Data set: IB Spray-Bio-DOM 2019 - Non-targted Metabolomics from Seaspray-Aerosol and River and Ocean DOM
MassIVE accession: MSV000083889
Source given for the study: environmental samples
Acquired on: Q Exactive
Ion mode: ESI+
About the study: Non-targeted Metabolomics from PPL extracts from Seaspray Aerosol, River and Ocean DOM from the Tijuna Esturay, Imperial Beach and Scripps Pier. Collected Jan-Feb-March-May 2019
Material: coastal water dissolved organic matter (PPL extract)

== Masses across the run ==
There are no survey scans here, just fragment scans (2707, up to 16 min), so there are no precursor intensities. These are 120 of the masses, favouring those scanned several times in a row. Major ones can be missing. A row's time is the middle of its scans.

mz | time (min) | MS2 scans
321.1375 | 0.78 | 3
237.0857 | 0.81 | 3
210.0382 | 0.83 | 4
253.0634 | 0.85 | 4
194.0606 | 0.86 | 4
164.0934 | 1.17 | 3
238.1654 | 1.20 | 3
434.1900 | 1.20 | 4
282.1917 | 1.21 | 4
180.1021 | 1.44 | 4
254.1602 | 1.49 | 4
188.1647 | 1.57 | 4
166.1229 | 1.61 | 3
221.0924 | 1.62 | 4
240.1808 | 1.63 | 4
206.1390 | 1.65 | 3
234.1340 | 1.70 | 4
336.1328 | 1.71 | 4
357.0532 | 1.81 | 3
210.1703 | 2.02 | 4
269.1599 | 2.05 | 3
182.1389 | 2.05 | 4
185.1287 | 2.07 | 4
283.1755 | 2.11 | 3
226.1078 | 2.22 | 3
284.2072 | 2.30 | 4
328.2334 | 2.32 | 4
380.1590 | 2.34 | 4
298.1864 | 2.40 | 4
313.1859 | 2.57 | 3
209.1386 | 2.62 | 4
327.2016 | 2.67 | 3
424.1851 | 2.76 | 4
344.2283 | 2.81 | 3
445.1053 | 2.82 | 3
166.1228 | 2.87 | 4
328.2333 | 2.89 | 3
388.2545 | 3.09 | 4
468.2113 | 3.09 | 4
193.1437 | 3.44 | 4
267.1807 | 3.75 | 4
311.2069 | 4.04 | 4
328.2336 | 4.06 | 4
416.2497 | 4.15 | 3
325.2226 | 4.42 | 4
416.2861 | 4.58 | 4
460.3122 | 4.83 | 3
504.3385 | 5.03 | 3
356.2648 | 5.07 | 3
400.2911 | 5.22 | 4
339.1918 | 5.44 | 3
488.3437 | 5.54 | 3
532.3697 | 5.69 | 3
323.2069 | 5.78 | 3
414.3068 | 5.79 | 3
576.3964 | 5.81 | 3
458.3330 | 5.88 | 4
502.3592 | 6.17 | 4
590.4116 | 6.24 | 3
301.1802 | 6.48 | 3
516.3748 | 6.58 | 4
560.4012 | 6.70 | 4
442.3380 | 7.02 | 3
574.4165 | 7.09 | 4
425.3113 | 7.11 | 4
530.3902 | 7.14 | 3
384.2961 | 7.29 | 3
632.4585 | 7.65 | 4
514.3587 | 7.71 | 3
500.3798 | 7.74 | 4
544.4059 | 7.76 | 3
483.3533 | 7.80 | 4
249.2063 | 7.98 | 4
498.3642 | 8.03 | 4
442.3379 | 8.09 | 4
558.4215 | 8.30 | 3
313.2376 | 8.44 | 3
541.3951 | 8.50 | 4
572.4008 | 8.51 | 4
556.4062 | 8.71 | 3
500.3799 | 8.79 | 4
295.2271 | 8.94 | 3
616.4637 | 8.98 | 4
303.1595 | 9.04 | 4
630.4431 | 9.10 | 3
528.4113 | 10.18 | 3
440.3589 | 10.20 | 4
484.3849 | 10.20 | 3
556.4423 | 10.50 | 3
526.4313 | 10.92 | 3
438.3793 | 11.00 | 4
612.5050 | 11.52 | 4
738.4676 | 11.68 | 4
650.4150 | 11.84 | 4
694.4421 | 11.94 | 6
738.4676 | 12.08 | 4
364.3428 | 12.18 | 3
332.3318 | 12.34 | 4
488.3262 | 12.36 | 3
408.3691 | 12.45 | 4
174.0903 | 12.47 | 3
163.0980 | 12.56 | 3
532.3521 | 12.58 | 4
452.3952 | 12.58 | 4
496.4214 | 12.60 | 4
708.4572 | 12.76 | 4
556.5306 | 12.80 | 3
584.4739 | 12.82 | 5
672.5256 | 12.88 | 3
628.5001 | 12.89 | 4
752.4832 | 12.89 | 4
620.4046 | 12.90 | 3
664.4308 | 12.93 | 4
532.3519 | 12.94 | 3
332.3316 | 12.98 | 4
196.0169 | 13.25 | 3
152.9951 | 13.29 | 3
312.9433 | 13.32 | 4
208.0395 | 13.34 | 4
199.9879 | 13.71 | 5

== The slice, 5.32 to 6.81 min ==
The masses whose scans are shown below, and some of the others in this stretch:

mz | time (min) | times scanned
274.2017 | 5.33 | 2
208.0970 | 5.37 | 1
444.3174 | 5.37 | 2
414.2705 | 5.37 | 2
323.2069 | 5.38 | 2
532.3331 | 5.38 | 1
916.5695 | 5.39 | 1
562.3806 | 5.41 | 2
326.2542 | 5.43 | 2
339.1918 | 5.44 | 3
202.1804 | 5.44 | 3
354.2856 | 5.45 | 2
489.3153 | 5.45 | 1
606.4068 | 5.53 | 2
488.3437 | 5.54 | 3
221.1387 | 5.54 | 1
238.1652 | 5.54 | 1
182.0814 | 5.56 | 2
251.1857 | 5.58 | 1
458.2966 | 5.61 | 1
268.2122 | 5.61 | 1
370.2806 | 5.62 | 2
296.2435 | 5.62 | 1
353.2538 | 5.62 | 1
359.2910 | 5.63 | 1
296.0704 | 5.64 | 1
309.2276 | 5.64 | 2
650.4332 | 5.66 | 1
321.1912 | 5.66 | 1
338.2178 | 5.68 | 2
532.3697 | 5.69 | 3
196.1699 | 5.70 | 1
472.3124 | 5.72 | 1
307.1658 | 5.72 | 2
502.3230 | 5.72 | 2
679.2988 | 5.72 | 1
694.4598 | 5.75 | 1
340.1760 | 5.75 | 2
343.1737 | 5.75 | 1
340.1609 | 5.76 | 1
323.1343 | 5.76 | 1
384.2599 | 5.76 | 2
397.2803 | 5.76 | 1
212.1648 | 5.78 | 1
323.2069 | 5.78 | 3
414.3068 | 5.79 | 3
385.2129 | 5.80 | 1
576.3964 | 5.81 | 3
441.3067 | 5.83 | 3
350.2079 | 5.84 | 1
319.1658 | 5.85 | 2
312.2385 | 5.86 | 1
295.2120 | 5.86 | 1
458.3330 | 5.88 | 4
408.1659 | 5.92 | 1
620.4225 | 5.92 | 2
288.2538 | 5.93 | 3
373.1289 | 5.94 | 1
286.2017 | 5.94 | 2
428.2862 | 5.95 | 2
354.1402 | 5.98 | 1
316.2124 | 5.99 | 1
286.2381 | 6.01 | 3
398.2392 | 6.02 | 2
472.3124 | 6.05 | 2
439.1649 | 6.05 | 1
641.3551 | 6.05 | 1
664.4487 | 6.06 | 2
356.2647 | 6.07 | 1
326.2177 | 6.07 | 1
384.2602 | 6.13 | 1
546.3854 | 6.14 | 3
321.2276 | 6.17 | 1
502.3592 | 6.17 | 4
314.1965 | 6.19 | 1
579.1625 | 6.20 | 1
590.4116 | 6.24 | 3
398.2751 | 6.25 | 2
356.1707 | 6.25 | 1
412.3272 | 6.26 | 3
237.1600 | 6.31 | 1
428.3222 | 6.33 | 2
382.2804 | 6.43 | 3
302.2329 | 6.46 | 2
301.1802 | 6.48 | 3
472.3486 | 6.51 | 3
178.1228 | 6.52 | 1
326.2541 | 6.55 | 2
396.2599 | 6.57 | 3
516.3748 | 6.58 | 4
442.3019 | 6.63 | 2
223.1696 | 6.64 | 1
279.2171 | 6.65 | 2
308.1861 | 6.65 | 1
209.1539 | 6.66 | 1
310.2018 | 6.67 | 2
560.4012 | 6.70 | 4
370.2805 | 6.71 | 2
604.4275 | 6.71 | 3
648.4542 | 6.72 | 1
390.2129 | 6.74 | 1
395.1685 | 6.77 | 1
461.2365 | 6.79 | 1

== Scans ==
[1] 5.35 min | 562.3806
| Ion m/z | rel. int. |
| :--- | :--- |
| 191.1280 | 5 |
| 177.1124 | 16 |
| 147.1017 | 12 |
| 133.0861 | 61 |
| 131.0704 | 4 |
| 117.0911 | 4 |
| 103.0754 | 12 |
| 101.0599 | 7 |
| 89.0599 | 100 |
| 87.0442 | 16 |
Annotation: Likely formula C25H52O12 ([M+NH4]+, ion C25H56NO12+). Estimated probability 0.98.
Possible structures for C25H52O12 [M+NH4]+ (probability): CC(C)OCCOCCOCCOCCOCCOCCOCCOCCOCCOCCOCCO (0.06); CCOCCOCCOCCOCCOCCOCCOCCOCCOCCOCCOCCOC (0.05); CC(COCCOCCOCCOCCOCCO)OCC(C)OCC(C)OCCOCCOCCO (in silico) (0.04); something else (0.85)
Fragment ions: 87.0442: C4H7O2+; 89.0599: C4H9O2+; 101.0599: C5H9O2+; 103.0754: C5H11O2+; 131.0704: C6H11O3+; 147.1017: C7H15O3+; 177.1124: C8H17O4+; 191.1280: C9H19O4+

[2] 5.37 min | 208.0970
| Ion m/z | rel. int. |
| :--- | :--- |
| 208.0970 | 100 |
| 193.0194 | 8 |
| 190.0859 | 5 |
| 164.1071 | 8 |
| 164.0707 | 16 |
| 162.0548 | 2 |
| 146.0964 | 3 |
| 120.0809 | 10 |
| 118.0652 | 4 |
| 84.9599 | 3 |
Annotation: [M+H]+ of C11H13NO3; a weak lead is 4-morpholinobenzoic acid, O=C(O)c1ccc(N2CCOCC2)cc1 or something close to it. Estimated probability 0.52.
Possible structures for C11H13NO3 [M+H]+ (probability): 4-morpholinobenzoic acid, O=C(O)c1ccc(N2CCOCC2)cc1 (0.42); something else (0.58)
Fragment ions: 118.0652: C8H8N+ (C3H6O3 lost); 120.0809: C8H10N+ (C3H4O3 lost); 146.0964: C10H12N+ (CH2O3 lost); 162.0548: C9H8NO2+ (C2H6O lost); 164.0707: C9H10NO2+ (C2H4O lost); 164.1071: C10H14NO+ (CO2 lost); 190.0859: C11H12NO2+ (H2O lost); 208.0970: precursor

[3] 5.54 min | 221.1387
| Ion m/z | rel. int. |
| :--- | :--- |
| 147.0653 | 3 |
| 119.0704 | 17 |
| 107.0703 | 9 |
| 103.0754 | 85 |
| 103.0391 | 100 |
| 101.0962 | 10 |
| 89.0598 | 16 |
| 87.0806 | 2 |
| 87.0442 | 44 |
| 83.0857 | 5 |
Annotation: Likely formula C10H20O5 ([M+H]+, ion C10H21O5+). Estimated probability 0.98.
Possible structures for C10H20O5 [M+H]+ (probability): 2-[2-(2-butoxyethoxy)ethoxy]acetic acid, CCCCOCCOCCOCC(=O)O (0.34); something else (0.66)
Fragment ions: 83.0857: C6H11+ (C4H10O5 lost); 87.0442: C4H7O2+ (C6H14O3 lost); 89.0598: C4H9O2+ (C6H12O3 lost); 101.0962: C6H13O+ (C4H8O4 lost); 103.0391: C4H7O3+ (C6H14O2 lost); 103.0754: C5H11O2+ (C5H10O3 lost); 107.0703: C4H11O3+ (C6H10O2 lost); 119.0704: C5H11O3+ (C5H10O2 lost)

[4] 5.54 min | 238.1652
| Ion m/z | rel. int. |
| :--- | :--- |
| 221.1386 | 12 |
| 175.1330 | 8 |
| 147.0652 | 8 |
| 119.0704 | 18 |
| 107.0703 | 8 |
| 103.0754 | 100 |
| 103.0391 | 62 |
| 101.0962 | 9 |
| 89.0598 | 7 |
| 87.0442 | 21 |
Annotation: Comes out with scan 3, and the two masses fit one molecule, C10H20O5, as [M+H]+ there and [M+NH4]+ here. The ion is then C10H24NO5+.
Fragment ions: 87.0442: C4H7O2+; 89.0598: C4H9O2+ (C6H15NO3 lost); 101.0962: C6H13O+ (C4H11NO4 lost); 103.0391: C4H7O3+; 103.0754: C5H11O2+ (C5H13NO3 lost); 107.0703: C4H11O3+ (C6H13NO2 lost); 119.0704: C5H11O3+ (C5H13NO2 lost); 175.1330: C9H19O3+ (CH5NO2 lost); 221.1386: C10H21O5+ (NH3 lost)

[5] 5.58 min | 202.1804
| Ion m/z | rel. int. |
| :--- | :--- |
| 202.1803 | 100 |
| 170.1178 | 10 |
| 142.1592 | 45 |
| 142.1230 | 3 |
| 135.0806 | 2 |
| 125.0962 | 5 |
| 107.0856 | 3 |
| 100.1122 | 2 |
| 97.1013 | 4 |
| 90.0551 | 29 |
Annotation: Likely formula C11H23NO2 ([M+H]+, ion C11H24NO2+). Estimated probability 0.98.
Fragment ions: 90.0551: C3H8NO2+ (C8H16 lost); 97.1013: C7H13+ (C4H11NO2 lost); 100.1122: C6H14N+ (C5H10O2 lost); 107.0856: C8H11+; 125.0962: C8H13O+; 142.1230: C8H16NO+ (C3H8O lost); 142.1592: C9H20N+ (C2H4O2 lost); 202.1803: precursor

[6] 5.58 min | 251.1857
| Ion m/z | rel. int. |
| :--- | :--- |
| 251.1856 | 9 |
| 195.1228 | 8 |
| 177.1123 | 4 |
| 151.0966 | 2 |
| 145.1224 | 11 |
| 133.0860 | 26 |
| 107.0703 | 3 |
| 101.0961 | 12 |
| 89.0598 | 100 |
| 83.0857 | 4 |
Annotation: Level 2: Tetraethyleneglycol monobutyl ether | C12H26O5 | [M+H]+ | O(CCOCCO)CCOCCOCCCC.
Fragment ions: 83.0857: C6H11+; 89.0598: C4H9O2+ (*CCOCCO); 101.0961: C6H13O+ (*CCOCCCC); 107.0703: C4H11O3+ (*OCCOCCO); 145.1224: C8H17O2+ (*CCOCCOCCCC); 151.0966: C6H15O4+ (*OCCOCCOCCO); 177.1123: C8H17O4+ (*CCOCCOCCOCCO); 195.1228: C8H19O5+ (*OCCOCCOCCOCCO); 251.1856: precursor

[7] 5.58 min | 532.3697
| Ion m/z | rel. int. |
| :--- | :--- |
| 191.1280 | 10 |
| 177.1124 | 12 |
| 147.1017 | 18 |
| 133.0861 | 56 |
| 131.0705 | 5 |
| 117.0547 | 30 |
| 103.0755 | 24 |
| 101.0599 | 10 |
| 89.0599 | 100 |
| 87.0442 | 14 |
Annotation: Likely formula C24H50O11 ([M+NH4]+, ion C24H54NO11+). Estimated probability 0.97.
Possible structures for C24H50O11 [M+NH4]+ (probability): COCCOCCOCCOCCOCCOCCOCCOCCOCCOCCOC(C)C (0.11); something else (0.89)
Fragment ions: 87.0442: C4H7O2+; 89.0599: C4H9O2+; 101.0599: C5H9O2+; 103.0755: C5H11O2+; 117.0547: C5H9O3+; 131.0705: C6H11O3+; 147.1017: C7H15O3+; 177.1124: C8H17O4+; 191.1280: C9H19O4+

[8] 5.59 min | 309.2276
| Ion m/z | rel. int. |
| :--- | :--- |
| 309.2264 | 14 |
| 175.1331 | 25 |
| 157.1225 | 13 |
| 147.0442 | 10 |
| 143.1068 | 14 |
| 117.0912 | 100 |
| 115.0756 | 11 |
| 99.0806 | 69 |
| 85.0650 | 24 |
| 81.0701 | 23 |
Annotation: Likely formula C15H32O6 ([M+H]+, ion C15H33O6+). Estimated probability 0.97.
Possible structures for C15H32O6 [M+H]+ (probability): 1-[2,2-bis(2-hydroxypropoxymethyl)butoxy]propan-2-ol, CCC(COCC(C)O)(COCC(C)O)COCC(C)O (0.08); 3-[2,2-bis(3-hydroxypropoxymethyl)butoxy]propan-1-ol, CCC(COCCCO)(COCCCO)COCCCO (0.07); something else (0.85)
Fragment ions: 81.0701: C6H9+; 85.0650: C5H9O+; 99.0806: C6H11O+; 115.0756: C6H11O2+; 117.0912: C6H13O2+ (C9H20O4 lost); 143.1068: C8H15O2+; 157.1225: C9H17O2+; 175.1331: C9H19O3+ (C6H14O3 lost); 309.2264: precursor

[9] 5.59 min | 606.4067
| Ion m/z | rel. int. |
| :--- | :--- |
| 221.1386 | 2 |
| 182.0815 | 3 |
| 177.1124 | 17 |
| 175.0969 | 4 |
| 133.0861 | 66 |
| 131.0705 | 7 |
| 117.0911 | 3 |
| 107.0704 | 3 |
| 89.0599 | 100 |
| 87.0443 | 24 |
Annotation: Likely formula C27H56O13 ([M+NH4]+, ion C27H60NO13+). Estimated probability 0.99. Class: Organooxygen compounds.
Fragment ions: 87.0443: C4H7O2+; 89.0599: C4H9O2+; 131.0705: C6H11O3+; 175.0969: C8H15O4+; 177.1124: C8H17O4+

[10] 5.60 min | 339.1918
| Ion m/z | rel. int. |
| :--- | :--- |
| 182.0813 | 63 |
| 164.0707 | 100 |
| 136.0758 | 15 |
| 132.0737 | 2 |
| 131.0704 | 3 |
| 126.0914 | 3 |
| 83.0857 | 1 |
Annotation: Best formula C17H26N2O5 as [M+H]+; not identified further.
Fragment ions: 136.0758: C8H10NO+; 164.0707: C9H10NO2+ (C8H17NO3 lost); 182.0813: C9H12NO3+ (C8H15NO2 lost)

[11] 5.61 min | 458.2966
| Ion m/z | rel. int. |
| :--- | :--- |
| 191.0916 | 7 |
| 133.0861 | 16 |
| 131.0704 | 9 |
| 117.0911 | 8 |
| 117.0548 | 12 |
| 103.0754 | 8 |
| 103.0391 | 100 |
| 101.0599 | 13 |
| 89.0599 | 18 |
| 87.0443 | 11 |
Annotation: Elutes with scan 3, and together they fit one molecule, C10H20O5, as [M+H]+ there and [2M+NH4]+ here. So this ion is probably C20H44NO10+.
Fragment ions: 87.0443: C4H7O2+; 89.0599: C4H9O2+; 101.0599: C5H9O2+; 103.0391: C4H7O3+; 103.0754: C5H11O2+; 117.0548: C5H9O3+; 117.0911: C6H13O2+; 131.0704: C6H11O3+; 191.0916: C8H15O5+

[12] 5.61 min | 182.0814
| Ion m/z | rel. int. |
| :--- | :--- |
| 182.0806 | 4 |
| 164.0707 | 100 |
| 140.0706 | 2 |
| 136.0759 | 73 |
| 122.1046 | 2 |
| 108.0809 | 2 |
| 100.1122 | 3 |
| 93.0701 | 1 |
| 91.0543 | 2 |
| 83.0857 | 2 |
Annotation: Ion formula C9H12NO3+; adduct and structure open. Estimated probability 1.00.
Fragment ions: 136.0759: C8H10NO+ (CH2O2 lost); 164.0707: C9H10NO2+ (H2O lost); 182.0806: precursor

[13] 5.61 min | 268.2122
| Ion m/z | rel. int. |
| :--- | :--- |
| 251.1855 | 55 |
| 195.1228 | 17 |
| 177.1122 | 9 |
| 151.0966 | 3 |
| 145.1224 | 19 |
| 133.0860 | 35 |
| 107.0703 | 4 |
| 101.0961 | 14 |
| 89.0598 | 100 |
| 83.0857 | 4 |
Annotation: Elutes with scan 6, and together they fit one molecule, C12H26O5, as [M+H]+ there and [M+NH4]+ here. Best structure, with high confidence: Tetraethyleneglycol monobutyl ether, CCCCOCCOCCOCCOCCO (C12H26O5, [M+NH4]+). Estimated probability 0.92.
Possible structures for C12H26O5 [M+NH4]+ (probability): Tetraethyleneglycol monobutyl ether, CCCCOCCOCCOCCOCCO (0.92); something else (0.08)
Fragment ions: 83.0857: C6H11+; 89.0598: C4H9O2+ (*CCOCCO); 101.0961: C6H13O+ (*CCOCCCC); 145.1224: C8H17O2+ (*CCOCCOCCCC); 195.1228: C8H19O5+ (*OCCOCCOCCOCCO); 251.1855: C12H27O5+ (NH3 lost)

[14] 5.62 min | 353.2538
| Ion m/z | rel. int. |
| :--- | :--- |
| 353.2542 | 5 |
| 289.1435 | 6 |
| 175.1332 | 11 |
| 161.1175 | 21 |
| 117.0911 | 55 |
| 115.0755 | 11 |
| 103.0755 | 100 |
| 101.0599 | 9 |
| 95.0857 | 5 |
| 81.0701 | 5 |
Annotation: Likely formula C17H36O7 ([M+H]+, ion C17H37O7+). Estimated probability 0.95.
Fragment ions: 81.0701: C6H9+; 95.0857: C7H11+; 101.0599: C5H9O2+; 103.0755: C5H11O2+; 115.0755: C6H11O2+; 117.0911: C6H13O2+; 161.1175: C8H17O3+ (C9H20O4 lost); 175.1332: C9H19O3+ (C8H18O4 lost); 353.2542: precursor

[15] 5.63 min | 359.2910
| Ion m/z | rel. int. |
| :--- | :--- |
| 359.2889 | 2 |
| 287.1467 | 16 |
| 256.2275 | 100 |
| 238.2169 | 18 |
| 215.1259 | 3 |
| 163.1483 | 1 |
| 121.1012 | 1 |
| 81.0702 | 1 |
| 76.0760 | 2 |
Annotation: Ranked ion formulas (unconfirmed): C19H39N2O4+ 0.75. If right, neutral C19H38N2O4, [M+H]+. If C19H39N2O4+: assigned ions: 256.2275 C15H30NO2+, 238.2169 C15H28NO+.

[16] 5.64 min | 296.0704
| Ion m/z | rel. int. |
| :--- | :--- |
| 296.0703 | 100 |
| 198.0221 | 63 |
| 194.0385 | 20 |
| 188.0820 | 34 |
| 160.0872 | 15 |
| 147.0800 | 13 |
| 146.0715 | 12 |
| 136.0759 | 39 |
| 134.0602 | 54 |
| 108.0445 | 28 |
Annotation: C12H13N3O4S, seen as [M+H]+. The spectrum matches Acetyl-sulfamethoxazole, CC(=O)Nc1ccc(S(=O)(=O)Nc2cc(C)on2)cc1 (MSI level 2).
Fragment ions: 108.0445: C6H6NO+ (C6H8N2O3S lost); 134.0602: C8H8NO+ (*c1ccc(NC(C)=O)cc1); 136.0759: C8H10NO+ (*c1ccc(NC(C)=O)cc1); 146.0715: C8H8N3+ (C4H6O4S lost); 147.0800: C10H11O+ (C2H3N3O3S lost); 160.0872: C9H10N3+ (C3H4O4S lost); 188.0820: C10H10N3O+ (C2H4O3S lost); 194.0385: C8H8N3OS+ (C4H6O3 lost); 198.0221: C8H8NO3S+ (*S(=O)(=O)c1ccc(NC(C)=O)cc1); 296.0703: precursor

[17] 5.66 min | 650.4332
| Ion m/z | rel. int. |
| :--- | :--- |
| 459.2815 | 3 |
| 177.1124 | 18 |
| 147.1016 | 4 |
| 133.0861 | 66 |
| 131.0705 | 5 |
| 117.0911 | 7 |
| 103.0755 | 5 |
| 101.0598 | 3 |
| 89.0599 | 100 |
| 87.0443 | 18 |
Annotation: Likely formula C29H60O14 ([M+NH4]+, ion C29H64NO14+). Estimated probability 0.92.
Fragment ions: 87.0443: C4H7O2+; 89.0599: C4H9O2+; 103.0755: C5H11O2+; 117.0911: C6H13O2+; 131.0705: C6H11O3+; 147.1016: C7H15O3+; 177.1124: C8H17O4+

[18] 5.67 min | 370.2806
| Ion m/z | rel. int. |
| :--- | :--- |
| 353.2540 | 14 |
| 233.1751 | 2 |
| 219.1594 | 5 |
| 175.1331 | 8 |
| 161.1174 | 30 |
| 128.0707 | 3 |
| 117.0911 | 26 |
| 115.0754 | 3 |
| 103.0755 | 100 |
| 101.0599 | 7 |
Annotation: Elutes with scan 14, and together they fit one molecule, C17H36O7, as [M+H]+ there and [M+NH4]+ here. The ion is then C17H40NO7+.
Possible structures for C17H36O7 [M+NH4]+ (probability): CC(O)COC(C)COC(C)COC(C)COC(C)COCCO (in silico) (0.07); OCCCOCCCOCCCOCCCOCCOCCCO (in silico) (0.03); something else (0.90)
Fragment ions: 101.0599: C5H9O2+; 103.0755: C5H11O2+; 117.0911: C6H13O2+; 161.1174: C8H17O3+; 175.1331: C9H19O3+; 353.2540: C17H37O7+ (NH3 lost)

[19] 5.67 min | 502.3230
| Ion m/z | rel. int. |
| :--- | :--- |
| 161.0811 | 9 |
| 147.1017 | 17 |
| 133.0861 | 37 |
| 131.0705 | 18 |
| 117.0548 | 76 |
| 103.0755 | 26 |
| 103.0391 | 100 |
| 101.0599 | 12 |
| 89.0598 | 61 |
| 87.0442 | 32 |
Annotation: Likely formula C22H44O11 ([M+NH4]+, ion C22H48NO11+). Estimated probability 0.99.
Possible structures for C22H44O11 [M+NH4]+ (probability): COC(=O)COCCOCCOCCOCCOCCOCCOCCOCCOC(C)C (0.34); CC(C)(C)OC(=O)COCCOCCOCCOCCOCCOCCOCCOCCO (0.10); something else (0.56)
Fragment ions: 87.0442: C4H7O2+; 89.0598: C4H9O2+; 101.0599: C5H9O2+; 103.0391: C4H7O3+; 103.0755: C5H11O2+; 117.0548: C5H9O3+; 131.0705: C6H11O3+; 147.1017: C7H15O3+; 161.0811: C7H13O4+

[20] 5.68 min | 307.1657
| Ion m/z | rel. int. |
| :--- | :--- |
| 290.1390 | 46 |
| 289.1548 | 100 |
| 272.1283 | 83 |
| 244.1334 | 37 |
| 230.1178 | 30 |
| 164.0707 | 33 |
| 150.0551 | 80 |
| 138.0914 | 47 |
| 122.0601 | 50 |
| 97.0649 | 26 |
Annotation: Ion formula C16H23N2O4+; adduct and structure open. Estimated probability 0.98.
Fragment ions: 97.0649: C6H9O+; 122.0601: C7H8NO+ (C9H15NO3 lost); 138.0914: C8H12NO+ (C8H11NO3 lost); 150.0551: C8H8NO2+ (C8H15NO2 lost); 164.0707: C9H10NO2+ (C7H13NO2 lost); 230.1178: C14H16NO2+ (C2H7NO2 lost); 244.1334: C15H18NO2+ (CH5NO2 lost); 272.1283: C16H18NO3+ (H2O + NH3 lost); 289.1548: C16H21N2O3+ (H2O lost); 290.1390: C16H20NO4+ (NH3 lost)

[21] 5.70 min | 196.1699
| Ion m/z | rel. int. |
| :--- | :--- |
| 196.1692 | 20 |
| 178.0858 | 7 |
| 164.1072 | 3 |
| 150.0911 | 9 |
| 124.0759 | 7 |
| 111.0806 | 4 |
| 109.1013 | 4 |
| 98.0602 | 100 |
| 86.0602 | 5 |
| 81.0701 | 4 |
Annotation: Likely formula C12H21NO ([M+H]+, ion C12H22NO+). Estimated probability 0.81.
Fragment ions: 81.0701: C6H9+ (C6H13NO lost); 86.0602: C4H8NO+ (C8H14 lost); 98.0602: C5H8NO+ (C7H14 lost); 124.0759: C7H10NO+ (C5H12 lost); 196.1692: precursor

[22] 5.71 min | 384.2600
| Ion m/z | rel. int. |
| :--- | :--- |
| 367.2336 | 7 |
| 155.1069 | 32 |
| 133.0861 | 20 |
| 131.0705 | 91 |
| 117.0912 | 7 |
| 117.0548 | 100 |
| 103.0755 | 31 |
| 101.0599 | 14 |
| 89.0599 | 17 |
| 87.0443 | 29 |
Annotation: Likely formula C17H34O8 ([M+NH4]+, ion C17H38NO8+). Estimated probability 0.96. Class: Carboxylic acids and derivatives.
Fragment ions: 87.0443: C4H7O2+; 89.0599: C4H9O2+; 101.0599: C5H9O2+; 103.0755: C5H11O2+; 117.0548: C5H9O3+; 117.0912: C6H13O2+; 131.0705: C6H11O3+; 155.1069: C9H15O2+; 367.2336: C17H35O8+ (NH3 lost)

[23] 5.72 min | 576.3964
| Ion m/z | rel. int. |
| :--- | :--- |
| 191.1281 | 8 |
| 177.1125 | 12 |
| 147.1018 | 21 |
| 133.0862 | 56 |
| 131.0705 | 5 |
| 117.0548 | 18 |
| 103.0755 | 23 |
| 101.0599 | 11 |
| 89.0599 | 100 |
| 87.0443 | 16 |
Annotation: Likely formula C26H54O12 ([M+NH4]+, ion C26H58NO12+). Estimated probability 0.97. Class: Organooxygen compounds.
Possible structures for C26H54O12 [M+NH4]+ (probability): COCCOCCOCCOCCOCCOCCOCCOCCOCCOCCOCCOC(C)C (0.16); CCCCOCCOCCOCCOCCOCCOCCOCCOCCOCCOCCOCCO (0.08); something else (0.76)
Fragment ions: 87.0443: C4H7O2+; 89.0599: C4H9O2+; 101.0599: C5H9O2+; 103.0755: C5H11O2+; 117.0548: C5H9O3+; 131.0705: C6H11O3+; 147.1018: C7H15O3+; 177.1125: C8H17O4+; 191.1281: C9H19O4+

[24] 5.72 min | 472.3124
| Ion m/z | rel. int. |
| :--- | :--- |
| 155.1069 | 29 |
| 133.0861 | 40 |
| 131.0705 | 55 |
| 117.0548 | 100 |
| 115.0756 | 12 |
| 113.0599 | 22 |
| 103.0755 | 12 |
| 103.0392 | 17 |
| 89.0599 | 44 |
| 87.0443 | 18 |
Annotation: Likely formula C21H42O10 ([M+NH4]+, ion C21H46NO10+). Estimated probability 0.98.
Fragment ions: 87.0443: C4H7O2+; 89.0599: C4H9O2+; 103.0392: C4H7O3+; 103.0755: C5H11O2+; 113.0599: C6H9O2+; 115.0756: C6H11O2+; 117.0548: C5H9O3+; 131.0705: C6H11O3+; 155.1069: C9H15O2+

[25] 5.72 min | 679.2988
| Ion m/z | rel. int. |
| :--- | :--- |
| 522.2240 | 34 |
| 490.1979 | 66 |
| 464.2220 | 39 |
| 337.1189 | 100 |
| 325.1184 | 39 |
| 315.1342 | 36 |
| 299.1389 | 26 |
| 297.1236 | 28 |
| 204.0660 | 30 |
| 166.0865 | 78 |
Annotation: Tentatively Hv-NCC-1, COC(=O)C1C(=O)c2c([nH]c(Cc3[nH]c(C=O)c(C)c3CCO)c2C)C1c1[nH]c(CC2NC(=O)C(C(O)CO)=C2C)c(C)c1CCC(=O)O (C35H42N4O10, [M+H]+). Estimated probability 0.57.
Possible structures for C35H42N4O10 [M+H]+ (probability): Hv-NCC-1, COC(=O)C1C(=O)c2c([nH]c(Cc3[nH]c(C=O)c(C)c3CCO)c2C)C1c1[nH]c(CC2NC(=O)C(C(O)CO)=C2C)c(C)c1CCC(=O)O (0.57); something else (0.43)
Fragment ions: 166.0865: C9H12NO2+; 204.0660: C11H10NO3+; 297.1236: C17H17N2O3+; 299.1389: C17H19N2O3+; 315.1342: C17H19N2O4+; 325.1184: C18H17N2O4+; 337.1189: C19H17N2O4+; 464.2220: C31H30NO3+; 490.1979: C27H28N3O6+ (C8H15NO4 lost); 522.2240: C28H32N3O7+ (C7H11NO3 lost)

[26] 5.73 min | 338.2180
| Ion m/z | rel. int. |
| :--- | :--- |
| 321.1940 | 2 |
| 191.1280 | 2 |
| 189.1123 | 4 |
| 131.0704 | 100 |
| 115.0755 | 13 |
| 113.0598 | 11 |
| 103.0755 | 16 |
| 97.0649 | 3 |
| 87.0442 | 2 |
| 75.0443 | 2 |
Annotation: Likely formula C15H28O7 ([M+NH4]+, ion C15H32NO7+). Estimated probability 0.91.
Fragment ions: 103.0755: C5H11O2+; 113.0598: C6H9O2+; 115.0755: C6H11O2+; 131.0704: C6H11O3+

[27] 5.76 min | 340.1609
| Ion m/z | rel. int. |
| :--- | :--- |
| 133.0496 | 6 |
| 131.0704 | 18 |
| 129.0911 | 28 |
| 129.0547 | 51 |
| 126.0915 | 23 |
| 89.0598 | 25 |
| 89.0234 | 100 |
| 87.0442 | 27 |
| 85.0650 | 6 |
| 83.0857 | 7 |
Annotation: Ion formula probably C13H26NO9+. Estimated probability 0.82.
Fragment ions: 83.0857: C6H11+; 85.0650: C5H9O+; 87.0442: C4H7O2+; 89.0234: C3H5O3+; 89.0598: C4H9O2+; 129.0547: C6H9O3+; 129.0911: C7H13O2+; 131.0704: C6H11O3+; 133.0496: C5H9O4+

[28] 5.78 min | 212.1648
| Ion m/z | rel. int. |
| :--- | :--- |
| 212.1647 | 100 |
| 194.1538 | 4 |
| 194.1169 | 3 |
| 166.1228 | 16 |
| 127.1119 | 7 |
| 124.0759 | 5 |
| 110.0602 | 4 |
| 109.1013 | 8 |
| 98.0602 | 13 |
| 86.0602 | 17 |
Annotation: Ion formula C12H22NO2+; adduct and structure open. Estimated probability 1.00.
Fragment ions: 86.0602: C4H8NO+ (C8H14O lost); 98.0602: C5H8NO+ (C7H14O lost); 109.1013: C8H13+ (C4H9NO2 lost); 110.0602: C6H8NO+ (C6H14O lost); 124.0759: C7H10NO+ (C5H12O lost); 127.1119: C8H15O+ (C4H7NO lost); 166.1228: C10H16NO+ (C2H6O lost); 194.1538: C12H20NO+ (H2O lost); 212.1647: precursor

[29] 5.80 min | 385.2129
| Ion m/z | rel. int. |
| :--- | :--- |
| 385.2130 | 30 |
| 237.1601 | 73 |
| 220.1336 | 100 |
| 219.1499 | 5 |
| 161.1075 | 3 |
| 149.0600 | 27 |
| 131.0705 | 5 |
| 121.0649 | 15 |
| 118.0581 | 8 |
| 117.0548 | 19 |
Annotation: Ion formula C22H29N2O4+; adduct and structure open. Estimated probability 0.99.
Fragment ions: 117.0548: C5H9O3+; 121.0649: C8H9O+; 131.0705: C6H11O3+; 149.0600: C9H9O2+; 219.1499: C13H19N2O+ (C9H10O3 lost); 220.1336: C13H18NO2+ (C9H11NO2 lost); 237.1601: C13H21N2O2+ (C9H8O2 lost); 385.2130: precursor

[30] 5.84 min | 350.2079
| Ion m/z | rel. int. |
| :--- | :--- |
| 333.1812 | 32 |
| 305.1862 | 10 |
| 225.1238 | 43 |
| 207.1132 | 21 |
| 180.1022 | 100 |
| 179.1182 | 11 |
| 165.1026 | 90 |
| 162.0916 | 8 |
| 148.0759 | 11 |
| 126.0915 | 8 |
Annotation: Ion formula C18H28N3O4+; adduct and structure open. Estimated probability 0.97.
Fragment ions: 126.0915: C7H12NO+; 148.0759: C9H10NO+; 162.0916: C10H12NO+ (C8H16N2O3 lost); 165.1026: C9H13N2O+ (C9H15NO3 lost); 179.1182: C10H15N2O+ (C8H13NO3 lost); 180.1022: C10H14NO2+ (C8H14N2O2 lost); 207.1132: C11H15N2O2+ (C7H13NO2 lost); 225.1238: C11H17N2O3+ (C7H11NO lost); 305.1862: C17H25N2O3+ (CH3NO lost); 333.1812: C18H25N2O4+ (NH3 lost)

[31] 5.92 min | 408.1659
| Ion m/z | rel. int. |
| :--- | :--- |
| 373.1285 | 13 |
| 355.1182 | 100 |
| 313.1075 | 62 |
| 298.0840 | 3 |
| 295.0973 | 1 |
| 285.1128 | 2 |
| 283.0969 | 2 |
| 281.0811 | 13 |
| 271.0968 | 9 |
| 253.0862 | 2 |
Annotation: Likely formula C20H22O8 ([M+NH4]+, ion C20H26NO8+). Estimated probability 0.98.
Possible structures for C20H22O8 [M+NH4]+ (probability): COc1cc(CCC(=O)O)cc(-c2cc(CCC(=O)O)cc(OC)c2O)c1O (0.19); something else (0.81)
Fragment ions: 271.0968: C16H15O4+ (C4H11NO4 lost); 281.0811: C17H13O4+; 313.1075: C18H17O5+; 355.1182: C20H19O6+ (2 H2O + NH3 lost); 373.1285: C20H21O7+ (H2O + NH3 lost)

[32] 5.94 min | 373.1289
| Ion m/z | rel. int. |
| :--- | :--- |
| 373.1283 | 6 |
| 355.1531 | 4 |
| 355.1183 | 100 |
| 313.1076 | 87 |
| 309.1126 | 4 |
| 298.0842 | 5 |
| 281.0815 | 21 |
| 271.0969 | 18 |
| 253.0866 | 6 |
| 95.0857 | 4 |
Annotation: Appears at about the same time as scan 31, and the two masses fit one molecule, C20H22O8, as [M+NH4]+ there and [M+H-H2O]+ here. The ion is then C20H21O7+.
Fragment ions: 253.0866: C16H13O3+ (C4H8O4 lost); 271.0969: C16H15O4+ (C4H6O3 lost); 281.0815: C17H13O4+ (C3H8O3 lost); 313.1076: C18H17O5+ (C2H4O2 lost); 355.1183: C20H19O6+ (H2O lost); 373.1283: precursor

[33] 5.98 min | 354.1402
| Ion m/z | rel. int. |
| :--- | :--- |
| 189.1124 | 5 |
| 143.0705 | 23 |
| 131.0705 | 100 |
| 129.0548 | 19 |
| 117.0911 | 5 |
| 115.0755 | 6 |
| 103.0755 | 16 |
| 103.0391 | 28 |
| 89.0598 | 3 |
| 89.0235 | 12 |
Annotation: Level 4: C13H24NO10+.
Fragment ions: 89.0235: C3H5O3+; 103.0391: C4H7O3+; 103.0755: C5H11O2+; 115.0755: C6H11O2+; 117.0911: C6H13O2+; 129.0548: C6H9O3+; 131.0705: C6H11O3+; 143.0705: C7H11O3+; 189.1124: C9H17O4+ (C4H7NO6 lost)

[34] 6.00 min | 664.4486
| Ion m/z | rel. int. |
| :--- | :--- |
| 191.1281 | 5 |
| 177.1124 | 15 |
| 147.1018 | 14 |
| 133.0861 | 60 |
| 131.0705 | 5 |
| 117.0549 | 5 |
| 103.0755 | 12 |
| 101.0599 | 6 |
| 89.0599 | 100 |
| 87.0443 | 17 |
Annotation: Likely formula C30H62O14 ([M+NH4]+, ion C30H66NO14+). Estimated probability 0.96.
Fragment ions: 87.0443: C4H7O2+; 89.0599: C4H9O2+; 101.0599: C5H9O2+; 103.0755: C5H11O2+; 117.0549: C5H9O3+; 131.0705: C6H11O3+; 147.1018: C7H15O3+; 177.1124: C8H17O4+; 191.1281: C9H19O4+

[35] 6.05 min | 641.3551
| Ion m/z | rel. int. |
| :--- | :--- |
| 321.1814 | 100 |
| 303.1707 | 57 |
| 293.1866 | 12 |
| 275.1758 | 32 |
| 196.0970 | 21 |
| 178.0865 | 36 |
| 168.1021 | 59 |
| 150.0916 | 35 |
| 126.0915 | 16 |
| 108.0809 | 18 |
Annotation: Ion formula C34H49N4O8+; adduct and structure open. This ion alone may not settle the call. Estimated probability 0.93.
Fragment ions: 108.0809: C7H10N+; 126.0915: C7H12NO+; 150.0916: C9H12NO+; 168.1021: C9H14NO2+; 178.0865: C10H12NO2+; 196.0970: C10H14NO3+; 275.1758: C16H23N2O2+; 293.1866: C16H25N2O3+; 303.1707: C17H23N2O3+; 321.1814: C17H25N2O4+

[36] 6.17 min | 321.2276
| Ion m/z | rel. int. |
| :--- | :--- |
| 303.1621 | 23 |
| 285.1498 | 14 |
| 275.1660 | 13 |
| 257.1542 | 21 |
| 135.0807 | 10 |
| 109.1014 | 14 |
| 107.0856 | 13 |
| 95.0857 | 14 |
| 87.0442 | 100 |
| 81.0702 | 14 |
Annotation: Ion formula probably C16H33O6+. Estimated probability 0.65.
Possible structures for C16H32O6 [M+H]+ (probability): 2-[2-[2-(2-hexoxyethoxy)ethoxy]ethoxy]ethyl acetate, CCCCCCOCCOCCOCCOCCOC(C)=O (0.12); something else (0.88)
Fragment ions: 81.0702: C6H9+; 87.0442: C4H7O2+; 95.0857: C7H11+; 107.0856: C8H11+; 109.1014: C8H13+; 135.0807: C9H11O+

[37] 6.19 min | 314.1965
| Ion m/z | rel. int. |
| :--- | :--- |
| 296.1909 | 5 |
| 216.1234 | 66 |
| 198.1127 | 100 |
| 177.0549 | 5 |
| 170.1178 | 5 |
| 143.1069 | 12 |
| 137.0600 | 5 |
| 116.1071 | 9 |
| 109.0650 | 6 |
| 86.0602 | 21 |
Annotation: Ion formula C16H28NO5+; adduct and structure open. Estimated probability 0.99.
Fragment ions: 86.0602: C4H8NO+; 109.0650: C7H9O+; 116.1071: C6H14NO+ (C10H14O4 lost); 137.0600: C8H9O2+ (C8H19NO3 lost); 143.1069: C8H15O2+ (C8H13NO3 lost); 170.1178: C9H16NO2+ (C7H12O3 lost); 198.1127: C10H16NO3+ (C6H12O2 lost); 216.1234: C10H18NO4+ (C6H10O lost)

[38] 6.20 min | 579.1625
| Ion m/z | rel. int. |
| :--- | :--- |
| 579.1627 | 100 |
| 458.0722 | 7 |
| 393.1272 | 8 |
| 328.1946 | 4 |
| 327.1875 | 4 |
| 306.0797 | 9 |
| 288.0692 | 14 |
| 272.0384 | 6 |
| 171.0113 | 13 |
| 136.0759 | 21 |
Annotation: Ion formula C30H31N2O6S2+; adduct and structure open. Estimated probability 0.93.
Fragment ions: 136.0759: C8H10NO+; 171.0113: C7H7O3S+; 272.0384: C14H10NO3S+; 288.0692: C15H14NO3S+; 306.0797: C15H16NO4S+; 328.1946: C23H24N2+•; 393.1272: C22H21N2O3S+ (C8H10O3S lost); 458.0722: C22H20NO6S2+ (C8H11N lost); 579.1627: precursor

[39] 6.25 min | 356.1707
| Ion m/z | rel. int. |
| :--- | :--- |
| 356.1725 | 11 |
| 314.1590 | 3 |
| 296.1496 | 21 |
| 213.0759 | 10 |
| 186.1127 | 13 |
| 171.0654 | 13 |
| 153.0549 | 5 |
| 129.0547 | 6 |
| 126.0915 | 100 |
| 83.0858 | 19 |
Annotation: Ion formula C17H26NO7+; adduct and structure open. Estimated probability 0.94.
Fragment ions: 83.0858: C6H11+; 126.0915: C7H12NO+; 129.0547: C6H9O3+; 153.0549: C8H9O3+; 171.0654: C8H11O4+ (C9H15NO3 lost); 186.1127: C9H16NO3+ (C8H10O4 lost); 213.0759: C10H13O5+ (C7H13NO2 lost); 296.1496: C15H22NO5+ (C2H4O2 lost); 356.1725: precursor

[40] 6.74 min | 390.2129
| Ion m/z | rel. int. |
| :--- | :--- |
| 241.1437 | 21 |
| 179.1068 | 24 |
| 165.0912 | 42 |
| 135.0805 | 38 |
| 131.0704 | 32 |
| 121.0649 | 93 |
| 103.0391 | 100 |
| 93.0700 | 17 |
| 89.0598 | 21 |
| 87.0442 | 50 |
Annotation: Tentatively O=C(O)COCCOCCOCCOCCOCCOc1ccccc1 (C18H28O8, [M+NH4]+). Estimated probability 0.53.
Possible structures for C18H28O8 [M+NH4]+ (probability): O=C(O)COCCOCCOCCOCCOCCOc1ccccc1 (0.53); something else (0.47)
Fragment ions: 87.0442: C4H7O2+; 89.0598: C4H9O2+; 93.0700: C7H9+; 103.0391: C4H7O3+; 121.0649: C8H9O+; 131.0704: C6H11O3+; 135.0805: C9H11O+; 165.0912: C10H13O2+; 179.1068: C11H15O2+; 241.1437: C13H21O4+ (C5H11NO4 lost)

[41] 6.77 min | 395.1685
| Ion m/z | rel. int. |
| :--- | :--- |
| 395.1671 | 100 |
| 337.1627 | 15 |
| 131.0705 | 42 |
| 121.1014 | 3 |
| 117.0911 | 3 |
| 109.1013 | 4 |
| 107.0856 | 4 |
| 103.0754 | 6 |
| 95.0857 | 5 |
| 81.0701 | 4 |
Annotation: Comes out with scan 40, and the two masses fit one molecule, C18H28O8, as [M+NH4]+ there and [M+Na]+ here. That would make the ion C18H28NaO8+.
Fragment ions: 81.0701: C6H9+; 95.0857: C7H11+; 103.0754: C5H11O2+; 107.0856: C8H11+; 109.1013: C8H13+; 117.0911: C6H13O2+; 121.1014: C9H13+; 131.0705: C6H11O3+; 337.1627: C16H26NaO6+ (C2H2O2 lost); 395.1671: precursor

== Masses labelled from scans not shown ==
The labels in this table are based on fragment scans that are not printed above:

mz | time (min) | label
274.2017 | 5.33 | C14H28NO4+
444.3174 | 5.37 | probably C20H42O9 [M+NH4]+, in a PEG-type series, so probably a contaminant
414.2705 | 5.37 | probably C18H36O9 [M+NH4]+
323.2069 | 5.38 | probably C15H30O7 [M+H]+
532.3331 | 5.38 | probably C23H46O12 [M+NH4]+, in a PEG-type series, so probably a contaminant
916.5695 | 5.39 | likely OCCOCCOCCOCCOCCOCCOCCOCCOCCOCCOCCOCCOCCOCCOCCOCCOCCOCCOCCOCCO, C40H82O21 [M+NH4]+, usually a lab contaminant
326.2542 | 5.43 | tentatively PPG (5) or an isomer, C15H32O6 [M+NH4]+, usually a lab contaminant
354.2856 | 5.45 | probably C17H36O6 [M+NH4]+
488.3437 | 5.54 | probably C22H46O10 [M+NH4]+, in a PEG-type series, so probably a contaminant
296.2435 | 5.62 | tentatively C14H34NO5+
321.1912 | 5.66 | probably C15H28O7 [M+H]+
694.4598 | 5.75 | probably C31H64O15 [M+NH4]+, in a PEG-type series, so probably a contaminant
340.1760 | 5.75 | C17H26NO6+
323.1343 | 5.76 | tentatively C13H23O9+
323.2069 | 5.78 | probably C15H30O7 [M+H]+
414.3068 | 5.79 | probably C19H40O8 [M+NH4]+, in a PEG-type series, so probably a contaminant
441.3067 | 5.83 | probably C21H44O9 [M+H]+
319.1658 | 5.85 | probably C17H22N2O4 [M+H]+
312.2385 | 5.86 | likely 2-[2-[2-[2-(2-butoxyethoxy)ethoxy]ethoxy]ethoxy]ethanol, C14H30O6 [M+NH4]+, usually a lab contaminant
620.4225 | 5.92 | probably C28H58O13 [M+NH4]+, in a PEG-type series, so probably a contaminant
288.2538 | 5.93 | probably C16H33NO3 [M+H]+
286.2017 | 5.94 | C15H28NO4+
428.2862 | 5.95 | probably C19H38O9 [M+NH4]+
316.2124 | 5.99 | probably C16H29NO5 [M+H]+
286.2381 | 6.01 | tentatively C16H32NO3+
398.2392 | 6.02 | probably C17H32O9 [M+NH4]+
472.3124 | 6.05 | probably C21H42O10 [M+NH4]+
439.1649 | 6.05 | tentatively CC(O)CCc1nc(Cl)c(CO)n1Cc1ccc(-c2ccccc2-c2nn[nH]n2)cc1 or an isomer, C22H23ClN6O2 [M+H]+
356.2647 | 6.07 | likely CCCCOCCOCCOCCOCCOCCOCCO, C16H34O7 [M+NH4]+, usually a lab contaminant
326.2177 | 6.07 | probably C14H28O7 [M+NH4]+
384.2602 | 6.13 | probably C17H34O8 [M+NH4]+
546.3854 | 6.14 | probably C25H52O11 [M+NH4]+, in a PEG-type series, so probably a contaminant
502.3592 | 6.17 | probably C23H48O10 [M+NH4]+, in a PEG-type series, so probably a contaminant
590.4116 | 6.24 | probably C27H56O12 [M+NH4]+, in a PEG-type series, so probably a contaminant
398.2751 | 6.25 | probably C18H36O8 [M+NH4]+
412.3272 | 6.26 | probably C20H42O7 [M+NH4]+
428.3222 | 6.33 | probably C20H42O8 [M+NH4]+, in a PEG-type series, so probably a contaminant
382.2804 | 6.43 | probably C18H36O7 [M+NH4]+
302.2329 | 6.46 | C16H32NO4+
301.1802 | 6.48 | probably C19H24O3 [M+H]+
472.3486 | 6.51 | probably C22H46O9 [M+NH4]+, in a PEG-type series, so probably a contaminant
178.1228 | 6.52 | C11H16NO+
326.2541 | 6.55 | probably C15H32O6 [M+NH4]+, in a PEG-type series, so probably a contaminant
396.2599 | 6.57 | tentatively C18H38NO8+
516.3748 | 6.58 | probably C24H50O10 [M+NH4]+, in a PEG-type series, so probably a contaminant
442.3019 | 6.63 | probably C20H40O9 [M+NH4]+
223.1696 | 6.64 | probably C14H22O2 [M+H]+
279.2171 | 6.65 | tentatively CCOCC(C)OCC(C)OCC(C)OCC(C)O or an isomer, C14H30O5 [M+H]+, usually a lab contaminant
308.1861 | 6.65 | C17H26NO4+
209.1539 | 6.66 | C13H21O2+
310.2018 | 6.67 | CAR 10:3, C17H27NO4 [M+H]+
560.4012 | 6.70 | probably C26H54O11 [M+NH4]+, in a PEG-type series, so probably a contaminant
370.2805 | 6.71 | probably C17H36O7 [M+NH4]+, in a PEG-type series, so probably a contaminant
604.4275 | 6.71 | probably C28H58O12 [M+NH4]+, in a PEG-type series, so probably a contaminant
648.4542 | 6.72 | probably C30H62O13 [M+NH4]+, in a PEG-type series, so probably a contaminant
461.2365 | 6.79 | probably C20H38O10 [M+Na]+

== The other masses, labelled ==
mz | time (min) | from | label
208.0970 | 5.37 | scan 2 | tentatively 4-morpholinobenzoic acid or an isomer, C11H13NO3 [M+H]+
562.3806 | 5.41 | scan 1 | probably C25H52O12 [M+NH4]+, in a PEG-type series, so probably a contaminant
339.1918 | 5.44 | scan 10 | probably C17H26N2O5 [M+H]+
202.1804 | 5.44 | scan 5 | probably C11H23NO2 [M+H]+
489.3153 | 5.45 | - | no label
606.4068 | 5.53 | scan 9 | probably C27H56O13 [M+NH4]+, in a PEG-type series, so probably a contaminant
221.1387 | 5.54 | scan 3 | probably C10H20O5 [M+H]+
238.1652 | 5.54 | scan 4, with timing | probably [M+NH4]+ of the molecule that gives 221.1387 (C10H20O5)
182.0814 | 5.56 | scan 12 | C9H12NO3+
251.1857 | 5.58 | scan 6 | putatively Tetraethyleneglycol monobutyl ether, C12H26O5 [M+H]+, usually a lab contaminant
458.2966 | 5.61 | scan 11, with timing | probably [2M+NH4]+ of the molecule that gives 221.1387 (C10H20O5)
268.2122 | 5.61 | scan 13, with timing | probably [M+NH4]+ of the molecule that gives 251.1857 (putatively Tetraethyleneglycol monobutyl ether), usually a lab contaminant
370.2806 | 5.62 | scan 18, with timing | probably [M+NH4]+ of the molecule that gives 353.2538 (C17H36O7)
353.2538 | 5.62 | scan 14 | probably C17H36O7 [M+H]+
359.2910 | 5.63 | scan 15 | no label
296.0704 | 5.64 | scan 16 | putatively Acetyl-sulfamethoxazole, C12H13N3O4S [M+H]+
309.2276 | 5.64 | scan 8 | probably C15H32O6 [M+H]+
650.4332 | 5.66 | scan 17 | probably C29H60O14 [M+NH4]+, in a PEG-type series, so probably a contaminant
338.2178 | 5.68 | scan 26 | probably C15H28O7 [M+NH4]+, in a PEG-type series, so probably a contaminant
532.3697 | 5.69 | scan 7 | probably C24H50O11 [M+NH4]+, in a PEG-type series, so probably a contaminant
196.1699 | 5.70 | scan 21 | probably C12H21NO [M+H]+
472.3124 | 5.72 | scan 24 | probably C21H42O10 [M+NH4]+
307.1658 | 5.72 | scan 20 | C16H23N2O4+
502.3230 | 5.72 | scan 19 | probably C22H44O11 [M+NH4]+
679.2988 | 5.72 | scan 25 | tentatively Hv-NCC-1, C35H42N4O10 [M+H]+
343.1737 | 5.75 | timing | probably [M+Na]+ of the molecule that gives 338.2178 (C15H28O7), in a PEG-type series, so probably a contaminant
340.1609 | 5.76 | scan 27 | tentatively C13H26NO9+
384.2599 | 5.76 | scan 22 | probably C17H34O8 [M+NH4]+
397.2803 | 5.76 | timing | probably [M+H]+ of the molecule that gives 414.3068 (C19H40O8), in a PEG-type series, so probably a contaminant
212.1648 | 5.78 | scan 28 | C12H22NO2+
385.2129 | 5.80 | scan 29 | C22H29N2O4+
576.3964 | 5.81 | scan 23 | probably C26H54O12 [M+NH4]+, in a PEG-type series, so probably a contaminant
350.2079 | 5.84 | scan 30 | C18H28N3O4+
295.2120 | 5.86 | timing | probably [M+H]+ of the molecule that gives 312.2385 (C14H30O6), usually a lab contaminant
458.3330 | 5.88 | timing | probably [M+NH4]+ of the molecule that gives 441.3067 (C21H44O9)
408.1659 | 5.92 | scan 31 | probably C20H22O8 [M+NH4]+
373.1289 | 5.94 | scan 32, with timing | probably [M+H-H2O]+ of the molecule that gives 408.1659 (C20H22O8)
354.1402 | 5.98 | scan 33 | C13H24NO10+
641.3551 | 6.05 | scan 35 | probably C34H49N4O8+
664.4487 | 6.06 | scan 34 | probably C30H62O14 [M+NH4]+, in a PEG-type series, so probably a contaminant
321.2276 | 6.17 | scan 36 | tentatively C16H33O6+
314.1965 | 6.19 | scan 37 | C16H28NO5+
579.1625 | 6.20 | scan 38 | C30H31N2O6S2+
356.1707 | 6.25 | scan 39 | C17H26NO7+
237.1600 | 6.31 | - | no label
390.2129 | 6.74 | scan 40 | tentatively O=C(O)COCCOCCOCCOCCOCCOc1ccccc1, C18H28O8 [M+NH4]+, usually a lab contaminant
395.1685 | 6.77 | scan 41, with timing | probably [M+Na]+ of the molecule that gives 390.2129 (tentatively O=C(O)COCCOCCOCCOCCOCCOc1ccccc1), usually a lab contaminant

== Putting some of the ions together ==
- At 5.54 min, 3 masses probably come from one molecule, C10H20O5: 221.1387 [M+H]+, 238.1652 [M+NH4]+ and 458.2966 [2M+NH4]+.
- At 5.58 min, 2 masses probably come from one molecule, putatively Tetraethyleneglycol monobutyl ether (C12H26O5), usually a lab contaminant: 251.1857 [M+H]+ and 268.2122 [M+NH4]+.
- At 5.62 min, 2 masses probably come from one molecule, C17H36O7: 353.2538 [M+H]+ and 370.2806 [M+NH4]+.
- At 5.68 min, 2 masses probably come from one molecule, C15H28O7, in a PEG-type series, so probably a contaminant: 338.2178 [M+NH4]+ and 343.1737 [M+Na]+.
- At 5.79 min, 2 masses probably come from one molecule, C19H40O8, in a PEG-type series, so probably a contaminant: 414.3068 [M+NH4]+ and 397.2803 [M+H]+.
- At 5.83 min, 2 masses probably come from one molecule, C21H44O9: 441.3067 [M+H]+ and 458.3330 [M+NH4]+.
- At 5.86 min, 2 masses probably come from one molecule, likely 2-[2-[2-[2-(2-butoxyethoxy)ethoxy]ethoxy]ethoxy]ethanol (C14H30O6), usually a lab contaminant: 312.2385 [M+NH4]+ and 295.2120 [M+H]+.
- At 5.92 min, 2 masses probably come from one molecule, C20H22O8: 408.1659 [M+NH4]+ and 373.1289 [M+H-H2O]+.
- At 6.74 min, 2 masses probably come from one molecule, tentatively O=C(O)COCCOCCOCCOCCOCCOc1ccccc1 (C18H28O8), usually a lab contaminant: 390.2129 [M+NH4]+ and 395.1685 [M+Na]+.